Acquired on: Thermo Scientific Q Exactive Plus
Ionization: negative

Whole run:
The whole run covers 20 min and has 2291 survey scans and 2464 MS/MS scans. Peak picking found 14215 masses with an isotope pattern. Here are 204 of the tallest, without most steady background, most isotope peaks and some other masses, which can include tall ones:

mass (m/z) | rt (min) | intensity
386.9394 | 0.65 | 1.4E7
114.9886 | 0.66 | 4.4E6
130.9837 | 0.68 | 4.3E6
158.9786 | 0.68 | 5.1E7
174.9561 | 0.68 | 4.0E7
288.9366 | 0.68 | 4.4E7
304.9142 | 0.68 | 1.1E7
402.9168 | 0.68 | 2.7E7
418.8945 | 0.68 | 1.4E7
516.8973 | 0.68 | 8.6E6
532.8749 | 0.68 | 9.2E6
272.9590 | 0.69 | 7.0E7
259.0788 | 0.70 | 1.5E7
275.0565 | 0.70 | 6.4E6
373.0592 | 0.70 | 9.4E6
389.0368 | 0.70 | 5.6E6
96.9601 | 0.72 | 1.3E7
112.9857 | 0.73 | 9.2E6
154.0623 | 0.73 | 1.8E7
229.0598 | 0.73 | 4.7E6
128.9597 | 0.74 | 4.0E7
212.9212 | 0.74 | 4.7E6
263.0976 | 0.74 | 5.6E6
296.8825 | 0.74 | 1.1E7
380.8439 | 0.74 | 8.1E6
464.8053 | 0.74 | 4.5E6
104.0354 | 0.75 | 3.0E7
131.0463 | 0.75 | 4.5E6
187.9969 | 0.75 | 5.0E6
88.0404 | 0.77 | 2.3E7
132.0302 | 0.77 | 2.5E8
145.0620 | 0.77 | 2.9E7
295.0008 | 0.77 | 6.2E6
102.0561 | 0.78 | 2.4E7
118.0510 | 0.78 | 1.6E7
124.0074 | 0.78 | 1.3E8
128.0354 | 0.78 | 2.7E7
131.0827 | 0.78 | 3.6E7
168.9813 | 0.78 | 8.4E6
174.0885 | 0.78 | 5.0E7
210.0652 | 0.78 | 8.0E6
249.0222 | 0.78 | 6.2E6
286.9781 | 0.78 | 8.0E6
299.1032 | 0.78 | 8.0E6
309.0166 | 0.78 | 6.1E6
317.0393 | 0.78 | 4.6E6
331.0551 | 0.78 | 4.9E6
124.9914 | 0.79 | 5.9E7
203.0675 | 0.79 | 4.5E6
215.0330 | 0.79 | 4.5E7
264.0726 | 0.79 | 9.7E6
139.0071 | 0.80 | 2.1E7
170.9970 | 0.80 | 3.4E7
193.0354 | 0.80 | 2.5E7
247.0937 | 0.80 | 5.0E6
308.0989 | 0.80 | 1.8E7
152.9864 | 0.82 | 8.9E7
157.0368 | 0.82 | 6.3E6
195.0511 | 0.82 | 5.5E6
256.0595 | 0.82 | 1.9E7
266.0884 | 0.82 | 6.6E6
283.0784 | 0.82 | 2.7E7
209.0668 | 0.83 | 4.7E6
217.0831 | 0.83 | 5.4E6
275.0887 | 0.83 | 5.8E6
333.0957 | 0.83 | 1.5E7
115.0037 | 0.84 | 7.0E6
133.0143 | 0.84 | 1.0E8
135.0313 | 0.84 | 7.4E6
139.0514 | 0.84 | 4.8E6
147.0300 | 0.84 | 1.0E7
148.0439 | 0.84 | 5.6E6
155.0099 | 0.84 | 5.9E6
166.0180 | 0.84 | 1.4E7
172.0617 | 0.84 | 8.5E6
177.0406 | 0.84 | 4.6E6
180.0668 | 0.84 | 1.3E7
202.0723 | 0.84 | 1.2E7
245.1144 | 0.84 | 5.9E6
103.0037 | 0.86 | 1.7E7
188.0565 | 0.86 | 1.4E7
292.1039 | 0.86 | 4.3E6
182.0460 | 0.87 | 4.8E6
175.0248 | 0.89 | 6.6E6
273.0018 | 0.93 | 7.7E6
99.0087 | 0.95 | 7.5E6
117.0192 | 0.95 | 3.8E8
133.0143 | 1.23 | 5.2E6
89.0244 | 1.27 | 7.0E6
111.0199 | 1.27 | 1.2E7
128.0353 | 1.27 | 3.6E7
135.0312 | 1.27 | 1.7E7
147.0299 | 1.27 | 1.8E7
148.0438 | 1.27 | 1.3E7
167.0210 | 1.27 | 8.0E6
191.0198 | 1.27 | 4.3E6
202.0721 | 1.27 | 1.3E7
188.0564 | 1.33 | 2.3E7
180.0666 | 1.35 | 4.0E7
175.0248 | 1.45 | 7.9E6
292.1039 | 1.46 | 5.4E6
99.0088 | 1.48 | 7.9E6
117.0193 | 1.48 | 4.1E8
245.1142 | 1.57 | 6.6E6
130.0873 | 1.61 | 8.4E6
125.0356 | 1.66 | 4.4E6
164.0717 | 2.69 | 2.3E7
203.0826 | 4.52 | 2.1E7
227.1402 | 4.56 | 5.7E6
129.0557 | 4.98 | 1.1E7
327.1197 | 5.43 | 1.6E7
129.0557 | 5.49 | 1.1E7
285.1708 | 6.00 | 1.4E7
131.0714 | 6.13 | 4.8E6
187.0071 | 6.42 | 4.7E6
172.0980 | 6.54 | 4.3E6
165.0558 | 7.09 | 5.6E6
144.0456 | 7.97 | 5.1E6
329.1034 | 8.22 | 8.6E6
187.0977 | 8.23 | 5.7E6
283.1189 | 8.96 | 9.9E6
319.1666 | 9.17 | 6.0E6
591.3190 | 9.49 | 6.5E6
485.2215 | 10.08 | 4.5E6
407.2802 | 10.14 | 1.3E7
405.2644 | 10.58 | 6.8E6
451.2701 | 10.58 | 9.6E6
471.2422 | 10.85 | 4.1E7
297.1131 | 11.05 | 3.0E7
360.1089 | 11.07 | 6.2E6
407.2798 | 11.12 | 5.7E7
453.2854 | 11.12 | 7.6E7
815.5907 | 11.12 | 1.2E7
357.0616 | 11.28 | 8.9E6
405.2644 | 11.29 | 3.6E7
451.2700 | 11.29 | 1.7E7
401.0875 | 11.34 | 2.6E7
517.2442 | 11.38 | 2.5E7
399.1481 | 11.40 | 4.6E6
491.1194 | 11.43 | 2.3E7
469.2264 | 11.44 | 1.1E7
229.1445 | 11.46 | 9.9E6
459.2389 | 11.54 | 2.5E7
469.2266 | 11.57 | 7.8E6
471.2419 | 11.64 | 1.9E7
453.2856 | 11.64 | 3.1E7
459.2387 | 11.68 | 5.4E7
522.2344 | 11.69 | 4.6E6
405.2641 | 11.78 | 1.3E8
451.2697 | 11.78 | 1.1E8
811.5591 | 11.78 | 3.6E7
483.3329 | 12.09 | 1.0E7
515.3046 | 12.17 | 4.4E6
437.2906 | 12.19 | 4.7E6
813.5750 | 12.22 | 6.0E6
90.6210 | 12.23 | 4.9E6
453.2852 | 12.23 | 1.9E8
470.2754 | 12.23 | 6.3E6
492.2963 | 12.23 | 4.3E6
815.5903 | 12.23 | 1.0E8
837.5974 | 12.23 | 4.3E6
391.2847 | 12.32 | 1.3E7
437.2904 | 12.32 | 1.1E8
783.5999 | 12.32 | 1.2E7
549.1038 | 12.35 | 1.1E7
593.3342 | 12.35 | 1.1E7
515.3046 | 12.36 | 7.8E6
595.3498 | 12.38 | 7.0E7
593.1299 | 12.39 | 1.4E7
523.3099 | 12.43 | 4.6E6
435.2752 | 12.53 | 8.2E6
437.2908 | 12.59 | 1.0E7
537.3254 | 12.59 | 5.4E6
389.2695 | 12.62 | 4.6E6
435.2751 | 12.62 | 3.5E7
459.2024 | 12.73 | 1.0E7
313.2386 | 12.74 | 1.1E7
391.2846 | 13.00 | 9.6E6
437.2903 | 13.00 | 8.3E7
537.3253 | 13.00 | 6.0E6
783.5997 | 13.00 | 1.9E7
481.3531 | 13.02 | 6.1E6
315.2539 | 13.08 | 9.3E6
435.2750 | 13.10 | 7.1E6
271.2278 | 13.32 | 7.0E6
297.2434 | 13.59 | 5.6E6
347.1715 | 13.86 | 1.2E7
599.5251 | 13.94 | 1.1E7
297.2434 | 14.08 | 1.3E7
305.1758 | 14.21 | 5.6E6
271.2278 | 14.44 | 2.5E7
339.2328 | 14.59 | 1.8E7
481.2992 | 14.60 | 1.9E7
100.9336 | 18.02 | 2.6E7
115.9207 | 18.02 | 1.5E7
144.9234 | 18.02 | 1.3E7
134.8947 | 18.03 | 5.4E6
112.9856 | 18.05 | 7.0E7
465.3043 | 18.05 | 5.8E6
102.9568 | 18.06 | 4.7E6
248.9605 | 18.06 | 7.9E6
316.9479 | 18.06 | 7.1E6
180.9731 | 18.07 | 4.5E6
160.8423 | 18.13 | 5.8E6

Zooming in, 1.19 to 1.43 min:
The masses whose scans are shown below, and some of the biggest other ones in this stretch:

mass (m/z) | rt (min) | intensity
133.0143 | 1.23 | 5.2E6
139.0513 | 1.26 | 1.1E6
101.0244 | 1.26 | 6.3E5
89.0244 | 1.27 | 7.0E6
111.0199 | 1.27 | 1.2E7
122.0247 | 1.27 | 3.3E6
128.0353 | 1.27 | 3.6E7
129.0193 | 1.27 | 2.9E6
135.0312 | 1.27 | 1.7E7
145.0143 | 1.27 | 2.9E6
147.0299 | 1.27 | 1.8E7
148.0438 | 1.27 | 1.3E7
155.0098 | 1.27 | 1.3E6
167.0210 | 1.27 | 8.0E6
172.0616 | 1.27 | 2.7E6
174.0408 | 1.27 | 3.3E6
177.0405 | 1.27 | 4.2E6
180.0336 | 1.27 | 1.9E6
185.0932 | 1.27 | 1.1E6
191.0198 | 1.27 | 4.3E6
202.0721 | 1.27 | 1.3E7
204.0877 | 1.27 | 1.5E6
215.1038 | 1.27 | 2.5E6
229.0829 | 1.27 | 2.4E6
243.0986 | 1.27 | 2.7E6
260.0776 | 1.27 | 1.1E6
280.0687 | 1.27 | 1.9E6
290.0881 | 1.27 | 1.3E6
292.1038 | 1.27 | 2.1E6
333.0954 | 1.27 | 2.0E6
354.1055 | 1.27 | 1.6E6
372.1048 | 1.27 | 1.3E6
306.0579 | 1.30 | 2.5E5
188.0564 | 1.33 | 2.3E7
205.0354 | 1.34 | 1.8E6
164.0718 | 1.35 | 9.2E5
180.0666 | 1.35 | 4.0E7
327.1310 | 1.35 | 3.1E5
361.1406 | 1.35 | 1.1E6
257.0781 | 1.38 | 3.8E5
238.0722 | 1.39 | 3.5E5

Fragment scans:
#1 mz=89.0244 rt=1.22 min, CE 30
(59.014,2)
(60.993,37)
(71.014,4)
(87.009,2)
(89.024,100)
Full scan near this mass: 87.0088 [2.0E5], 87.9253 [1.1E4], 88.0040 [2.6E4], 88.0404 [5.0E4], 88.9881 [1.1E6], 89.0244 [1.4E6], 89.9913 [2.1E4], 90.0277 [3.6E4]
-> [M-H]- of C3H6O3; probably Dihydroxyacetone, O=C(CO)CO or a near isomer.
Annotated peaks:
  89.024: C3H5O3- precursor
  71.014: C3H3O2-
  60.993: CHO3-
  59.014: C2H3O2-
Candidates for C3H6O3 [M-H]-, with the chance of each:
  Dihydroxyacetone, O=C(CO)CO, p=18%
  Lactic acid, CC(O)C(=O)O, p=15%
  3-hydroxypropionic acid, O=C(O)CCO, p=7%
  other, p=60%

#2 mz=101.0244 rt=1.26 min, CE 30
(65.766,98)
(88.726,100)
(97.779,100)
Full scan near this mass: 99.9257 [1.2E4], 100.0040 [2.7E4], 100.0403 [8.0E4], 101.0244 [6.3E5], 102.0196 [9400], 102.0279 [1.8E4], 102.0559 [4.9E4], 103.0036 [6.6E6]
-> Composition C4H5O3-; not identified further. This scan alone may not settle the call. Much of the strong signal is not assigned to this ion.

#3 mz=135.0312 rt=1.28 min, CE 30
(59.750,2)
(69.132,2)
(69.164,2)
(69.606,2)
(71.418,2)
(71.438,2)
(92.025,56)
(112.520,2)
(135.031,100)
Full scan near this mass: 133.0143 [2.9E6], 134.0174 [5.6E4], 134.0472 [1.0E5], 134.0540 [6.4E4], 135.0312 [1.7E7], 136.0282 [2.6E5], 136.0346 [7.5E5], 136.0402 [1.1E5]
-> Composition C5H3N4O-; not identified further. This scan alone may not settle the call.
Annotated peaks:
  135.031: C5H3N4O- precursor
  92.025: C4H2N3-

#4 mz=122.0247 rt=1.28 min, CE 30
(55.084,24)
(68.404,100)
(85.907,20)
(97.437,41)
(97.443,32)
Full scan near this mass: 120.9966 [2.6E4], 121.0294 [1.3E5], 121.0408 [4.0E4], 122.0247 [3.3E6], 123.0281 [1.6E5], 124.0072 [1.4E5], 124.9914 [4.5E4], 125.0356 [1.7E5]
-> Composition C6H4NO2-; not identified further. This scan alone may not settle the call. Much of the strong signal is not assigned to this ion.

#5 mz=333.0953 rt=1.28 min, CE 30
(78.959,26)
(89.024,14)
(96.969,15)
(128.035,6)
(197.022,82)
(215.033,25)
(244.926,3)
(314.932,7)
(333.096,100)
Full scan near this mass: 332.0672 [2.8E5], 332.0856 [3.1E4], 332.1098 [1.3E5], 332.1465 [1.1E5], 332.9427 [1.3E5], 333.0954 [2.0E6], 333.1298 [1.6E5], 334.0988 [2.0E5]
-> Tentatively O=P(O)(OCC(CO)(CO)CO)OCC(CO)(CO)CO (C10H23O10P, [M-H]-). Class: Organic phosphoric acids and derivatives.
Annotated peaks:
  333.096: C10H22O10P- precursor
  215.033: C5H12O7P-
  197.022: C5H10O6P-
  96.969: H2O4P-
  89.024: C3H5O3-
  78.959: O3P-
Candidates for C10H23O10P [M-H]-, with the chance of each:
  O=P(O)(OCC(CO)(CO)CO)OCC(CO)(CO)CO, p=56%
  other, p=44%

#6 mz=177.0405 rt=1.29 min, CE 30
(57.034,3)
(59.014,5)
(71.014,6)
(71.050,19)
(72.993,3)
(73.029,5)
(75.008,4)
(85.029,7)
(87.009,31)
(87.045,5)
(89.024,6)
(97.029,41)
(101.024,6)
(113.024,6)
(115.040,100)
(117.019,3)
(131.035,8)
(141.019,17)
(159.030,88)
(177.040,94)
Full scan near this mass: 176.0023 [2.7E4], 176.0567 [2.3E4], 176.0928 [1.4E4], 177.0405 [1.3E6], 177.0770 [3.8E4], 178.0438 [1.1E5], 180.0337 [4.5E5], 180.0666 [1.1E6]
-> Composition C6H9O6-; not identified further.
Annotated peaks:
  177.040: C6H9O6- precursor
  159.030: C6H7O5-
  141.019: C6H5O4-
  131.035: C5H7O4-
  115.040: C5H7O3-
  113.024: C5H5O3-
  101.024: C4H5O3-
  97.029: C5H5O2-
  89.024: C3H5O3-
  87.045: C4H7O2-
  87.009: C3H3O3-
  85.029: C4H5O2-
  75.008: C2H3O3-
  73.029: C3H5O2-
  71.050: C4H7O-
  71.014: C3H3O2-
  59.014: C2H3O2-

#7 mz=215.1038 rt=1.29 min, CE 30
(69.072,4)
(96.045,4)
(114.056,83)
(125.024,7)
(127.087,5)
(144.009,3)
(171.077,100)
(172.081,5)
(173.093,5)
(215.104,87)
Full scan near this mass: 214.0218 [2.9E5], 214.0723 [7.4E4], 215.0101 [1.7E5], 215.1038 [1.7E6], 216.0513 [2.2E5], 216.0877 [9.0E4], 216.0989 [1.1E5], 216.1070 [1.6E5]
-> [M-H]- of C9H16N2O4; probably H-thr-pro-oh, CC(O)C(N)C(=O)N1CCCC1C(=O)O or a near isomer. Class: Carboxylic acids and derivatives.
Annotated peaks:
  215.104: C9H15N2O4- precursor
  173.093: C7H13N2O3-
  171.077: C7H11N2O3-
  127.087: C6H11N2O-
  125.024: C6H5O3-
  114.056: C5H8NO2-
  96.045: C5H6NO-

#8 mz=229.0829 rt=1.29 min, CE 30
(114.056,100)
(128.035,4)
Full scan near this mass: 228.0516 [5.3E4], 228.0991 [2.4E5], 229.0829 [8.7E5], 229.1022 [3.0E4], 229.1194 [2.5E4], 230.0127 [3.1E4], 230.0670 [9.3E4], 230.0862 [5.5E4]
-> C9H13N2O5-; most likely C9H14N2O5 as [M-H]-. No structure assigned.
Annotated peaks:
  114.056: C5H8NO2-
Candidates for C9H14N2O5 [M-H]-, with the chance of each:
  Aspartyl-proline, NC(CC(=O)O)C(=O)N1CCCC1C(=O)O, p=13%
  other, p=87%

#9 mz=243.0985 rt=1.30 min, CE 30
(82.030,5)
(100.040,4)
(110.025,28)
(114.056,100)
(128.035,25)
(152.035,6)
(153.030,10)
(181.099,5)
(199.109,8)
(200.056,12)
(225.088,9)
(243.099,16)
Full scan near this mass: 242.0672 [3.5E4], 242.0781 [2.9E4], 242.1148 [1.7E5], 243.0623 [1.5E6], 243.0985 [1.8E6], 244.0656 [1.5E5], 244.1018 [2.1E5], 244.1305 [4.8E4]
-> Composition C10H15N2O5-; not identified further. Class: Carboxylic acids and derivatives.
Annotated peaks:
  243.099: C10H15N2O5- precursor
  225.088: C10H13N2O4-
  200.056: C8H10NO5-
  199.109: C9H15N2O3-
  181.099: C9H13N2O2-
  153.030: C6H5N2O3-
  152.035: C7H6NO3-
  128.035: C5H6NO3-
  114.056: C5H8NO2-
  110.025: C5H4NO2-
  82.030: C4H4NO-

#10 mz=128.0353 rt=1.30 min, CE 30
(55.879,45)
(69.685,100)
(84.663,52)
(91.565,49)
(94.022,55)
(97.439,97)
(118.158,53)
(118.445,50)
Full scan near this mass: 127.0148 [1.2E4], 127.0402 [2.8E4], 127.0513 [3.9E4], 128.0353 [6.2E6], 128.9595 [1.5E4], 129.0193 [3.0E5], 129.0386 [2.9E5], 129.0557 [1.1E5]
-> Tentative composition C5H6NO3-. Possibly formed in the source. Much of the strong signal is not assigned to this ion.

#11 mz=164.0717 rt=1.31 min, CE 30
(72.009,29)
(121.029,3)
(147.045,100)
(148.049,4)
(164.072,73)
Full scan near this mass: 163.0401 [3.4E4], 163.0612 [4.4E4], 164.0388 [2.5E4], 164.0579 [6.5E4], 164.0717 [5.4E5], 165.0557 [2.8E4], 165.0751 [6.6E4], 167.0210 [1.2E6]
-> Tentatively Phenylalanine, NC(Cc1ccccc1)C(=O)O (C9H11NO2, [M-H]-). Class: Carboxylic acids and derivatives.
Annotated peaks:
  164.072: C9H10NO2- precursor
  147.045: C9H7O2-
  72.009: C2H2NO2-
Candidates for C9H11NO2 [M-H]-, with the chance of each:
  Phenylalanine, NC(Cc1ccccc1)C(=O)O, p=52%
  other, p=48%

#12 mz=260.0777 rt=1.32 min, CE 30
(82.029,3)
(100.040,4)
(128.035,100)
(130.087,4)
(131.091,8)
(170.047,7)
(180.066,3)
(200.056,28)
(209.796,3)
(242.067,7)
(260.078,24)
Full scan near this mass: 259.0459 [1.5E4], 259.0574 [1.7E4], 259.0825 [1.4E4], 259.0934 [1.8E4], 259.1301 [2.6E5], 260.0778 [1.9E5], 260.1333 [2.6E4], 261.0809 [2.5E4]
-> Composition C10H14NO7-; not identified further. Class: Carboxylic acids and derivatives.
Annotated peaks:
  260.078: C10H14NO7- precursor
  242.067: C10H12NO6-
  200.056: C8H10NO5-
  128.035: C5H6NO3-

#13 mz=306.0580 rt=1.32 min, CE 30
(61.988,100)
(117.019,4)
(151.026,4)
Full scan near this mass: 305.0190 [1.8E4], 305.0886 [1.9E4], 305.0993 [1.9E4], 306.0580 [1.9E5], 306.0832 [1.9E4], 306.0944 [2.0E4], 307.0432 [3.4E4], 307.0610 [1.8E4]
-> Likely inorganic or metal-containing ion. This scan alone may not settle the call.

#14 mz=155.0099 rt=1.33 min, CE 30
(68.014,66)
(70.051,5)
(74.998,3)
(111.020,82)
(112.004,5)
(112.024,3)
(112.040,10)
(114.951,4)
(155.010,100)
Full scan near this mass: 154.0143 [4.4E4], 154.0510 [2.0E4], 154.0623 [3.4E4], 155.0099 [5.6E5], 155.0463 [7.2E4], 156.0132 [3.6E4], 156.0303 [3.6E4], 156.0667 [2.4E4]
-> [M-H]- of C5H4N2O4, probably 2,4-dihydroxypyrimidine-5-carboxylic acid, O=C(O)c1c[nH]c(=O)[nH]c1=O.
Annotated peaks:
  155.010: C5H3N2O4- precursor
  112.004: C4H2NO3-
  111.020: C4H3N2O2-
  68.014: C3H2NO-
Candidates for C5H4N2O4 [M-H]-, with the chance of each:
  2,4-dihydroxypyrimidine-5-carboxylic acid, O=C(O)c1c[nH]c(=O)[nH]c1=O, p=76%
  3,6-dioxo-1,2-dihydropyridazine-4-carboxylic acid, O=C(O)c1cc(=O)[nH][nH]c1=O, p=4%
  other, p=20%

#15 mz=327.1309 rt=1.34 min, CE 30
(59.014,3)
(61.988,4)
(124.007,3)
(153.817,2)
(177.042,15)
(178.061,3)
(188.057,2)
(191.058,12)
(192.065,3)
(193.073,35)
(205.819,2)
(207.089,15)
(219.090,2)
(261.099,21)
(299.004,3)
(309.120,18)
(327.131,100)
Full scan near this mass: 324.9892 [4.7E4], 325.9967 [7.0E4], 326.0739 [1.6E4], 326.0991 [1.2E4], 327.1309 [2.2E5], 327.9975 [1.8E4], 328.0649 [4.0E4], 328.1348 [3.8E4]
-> Tentative composition C13H19N4O6-.
Annotated peaks:
  327.131: C13H19N4O6- precursor
  309.120: C13H17N4O5-
  261.099: C12H13N4O3-
  207.089: C9H11N4O2-
  193.073: C8H9N4O2-
  191.058: C8H7N4O2-
  188.057: C7H10NO5-
  178.061: C8H8N3O2-
  177.042: C7H5N4O2-
  59.014: C2H3O2-

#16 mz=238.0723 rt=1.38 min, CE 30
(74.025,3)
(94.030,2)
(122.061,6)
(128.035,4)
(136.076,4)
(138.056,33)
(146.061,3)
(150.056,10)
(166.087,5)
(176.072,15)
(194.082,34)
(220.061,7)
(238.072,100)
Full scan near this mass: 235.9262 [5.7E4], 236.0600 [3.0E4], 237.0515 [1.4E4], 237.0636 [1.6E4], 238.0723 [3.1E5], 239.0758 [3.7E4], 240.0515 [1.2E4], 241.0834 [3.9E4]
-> C11H12NO5-; most likely C11H13NO5 as [M-H]-. No structure assigned.
Annotated peaks:
  238.072: C11H12NO5- precursor
  220.061: C11H10NO4-
  194.082: C10H12NO3-
  176.072: C10H10NO2-
  166.087: C9H12NO2-
  150.056: C8H8NO2-
  146.061: C9H8NO-
  138.056: C7H8NO2-
  136.076: C8H10NO-
  128.035: C5H6NO3-
  122.061: C7H8NO-
  94.030: C5H4NO-
  74.025: C2H4NO2-
Candidates for C11H13NO5 [M-H]-, with the chance of each:
  O=C(O)CN1C(=O)C2C3CC4C(OC1C42)C3O, p=10%
  other, p=90%

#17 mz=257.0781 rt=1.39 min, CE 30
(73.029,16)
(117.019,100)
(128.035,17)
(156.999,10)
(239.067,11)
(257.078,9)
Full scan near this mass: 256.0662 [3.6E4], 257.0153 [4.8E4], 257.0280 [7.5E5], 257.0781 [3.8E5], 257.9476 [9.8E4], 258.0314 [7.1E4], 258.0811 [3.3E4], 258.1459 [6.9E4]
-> [M-H]- of C10H14N2O6; a weak lead is PyroGlu-Glu, O=C(O)CCC(NC(=O)C1CCC(=O)N1)C(=O)O or something close to it. Class: Carboxylic acids and derivatives. The spectrum may be mixed.
Annotated peaks:
  257.078: C10H13N2O6- precursor
  239.067: C10H11N2O5-
  128.035: C5H6NO3-
  117.019: C4H5O4-
  73.029: C3H5O2-
Candidates for C10H14N2O6 [M-H]-, with the chance of each:
  PyroGlu-Glu, O=C(O)CCC(NC(=O)C1CCC(=O)N1)C(=O)O, p=39%
  O=C(O)CCC1N=C(O)C(CCC(=O)O)N=C1O, p=11%
  other, p=50%

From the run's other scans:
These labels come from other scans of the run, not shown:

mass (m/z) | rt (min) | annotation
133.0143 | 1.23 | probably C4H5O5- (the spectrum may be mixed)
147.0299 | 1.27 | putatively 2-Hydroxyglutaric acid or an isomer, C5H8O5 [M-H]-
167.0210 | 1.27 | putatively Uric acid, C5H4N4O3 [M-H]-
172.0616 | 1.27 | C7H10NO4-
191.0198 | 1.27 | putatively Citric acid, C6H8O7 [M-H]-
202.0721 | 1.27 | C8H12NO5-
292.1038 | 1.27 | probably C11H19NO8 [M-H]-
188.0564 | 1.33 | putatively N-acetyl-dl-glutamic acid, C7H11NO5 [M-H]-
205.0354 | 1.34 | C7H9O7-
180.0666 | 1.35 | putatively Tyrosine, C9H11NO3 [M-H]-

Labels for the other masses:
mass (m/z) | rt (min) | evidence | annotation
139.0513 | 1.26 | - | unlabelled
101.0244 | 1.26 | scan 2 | probably C4H5O3- (the spectrum may be mixed)
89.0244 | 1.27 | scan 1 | likely Dihydroxyacetone or an isomer, C3H6O3 [M-H]-
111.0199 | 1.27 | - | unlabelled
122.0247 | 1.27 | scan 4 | probably C6H4NO2- (the spectrum may be mixed)
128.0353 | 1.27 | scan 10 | tentatively C5H6NO3- (the spectrum may be mixed)
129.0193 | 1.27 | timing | probably [M-H-H2O]- of the molecule that gives 147.0299 (putatively 2-Hydroxyglutaric acid or an isomer)
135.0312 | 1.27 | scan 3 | probably C5H3N4O-
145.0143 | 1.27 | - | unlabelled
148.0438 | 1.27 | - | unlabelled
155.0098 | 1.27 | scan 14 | likely 2,4-dihydroxypyrimidine-5-carboxylic acid, C5H4N2O4 [M-H]-
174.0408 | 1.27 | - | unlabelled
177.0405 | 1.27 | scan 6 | C6H9O6-
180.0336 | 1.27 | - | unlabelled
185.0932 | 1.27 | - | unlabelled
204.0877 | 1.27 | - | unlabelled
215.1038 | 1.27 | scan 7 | likely H-thr-pro-oh or an isomer, C9H16N2O4 [M-H]-
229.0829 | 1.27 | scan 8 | probably C9H14N2O5 [M-H]-
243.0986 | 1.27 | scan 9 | C10H15N2O5-
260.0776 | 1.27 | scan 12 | C10H14NO7-
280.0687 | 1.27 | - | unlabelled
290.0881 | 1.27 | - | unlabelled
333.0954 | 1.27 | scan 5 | tentatively O=P(O)(OCC(CO)(CO)CO)OCC(CO)(CO)CO, C10H23O10P [M-H]-, usually a lab contaminant
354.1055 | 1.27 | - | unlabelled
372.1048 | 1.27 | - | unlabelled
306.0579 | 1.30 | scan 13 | probably an inorganic or metal-containing ion
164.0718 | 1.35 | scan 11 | tentatively Phenylalanine, C9H11NO2 [M-H]-
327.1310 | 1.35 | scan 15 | tentatively C13H19N4O6-
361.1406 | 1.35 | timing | probably [2M-H]- of the molecule that gives 180.0666 (putatively Tyrosine)
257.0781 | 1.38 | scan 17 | tentatively PyroGlu-Glu or an isomer, C10H14N2O6 [M-H]- (the spectrum may be mixed)
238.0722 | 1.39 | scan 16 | probably C11H13NO5 [M-H]-

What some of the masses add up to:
- At 1.27 min, 2 masses probably come from one molecule, putatively 2-Hydroxyglutaric acid or an isomer (C5H8O5): 147.0299 [M-H]- and 129.0193 [M-H-H2O]-.
- At 1.35 min, 2 masses probably come from one molecule, putatively Tyrosine (C9H11NO3): 180.0666 [M-H]- and 361.1406 [2M-H]-.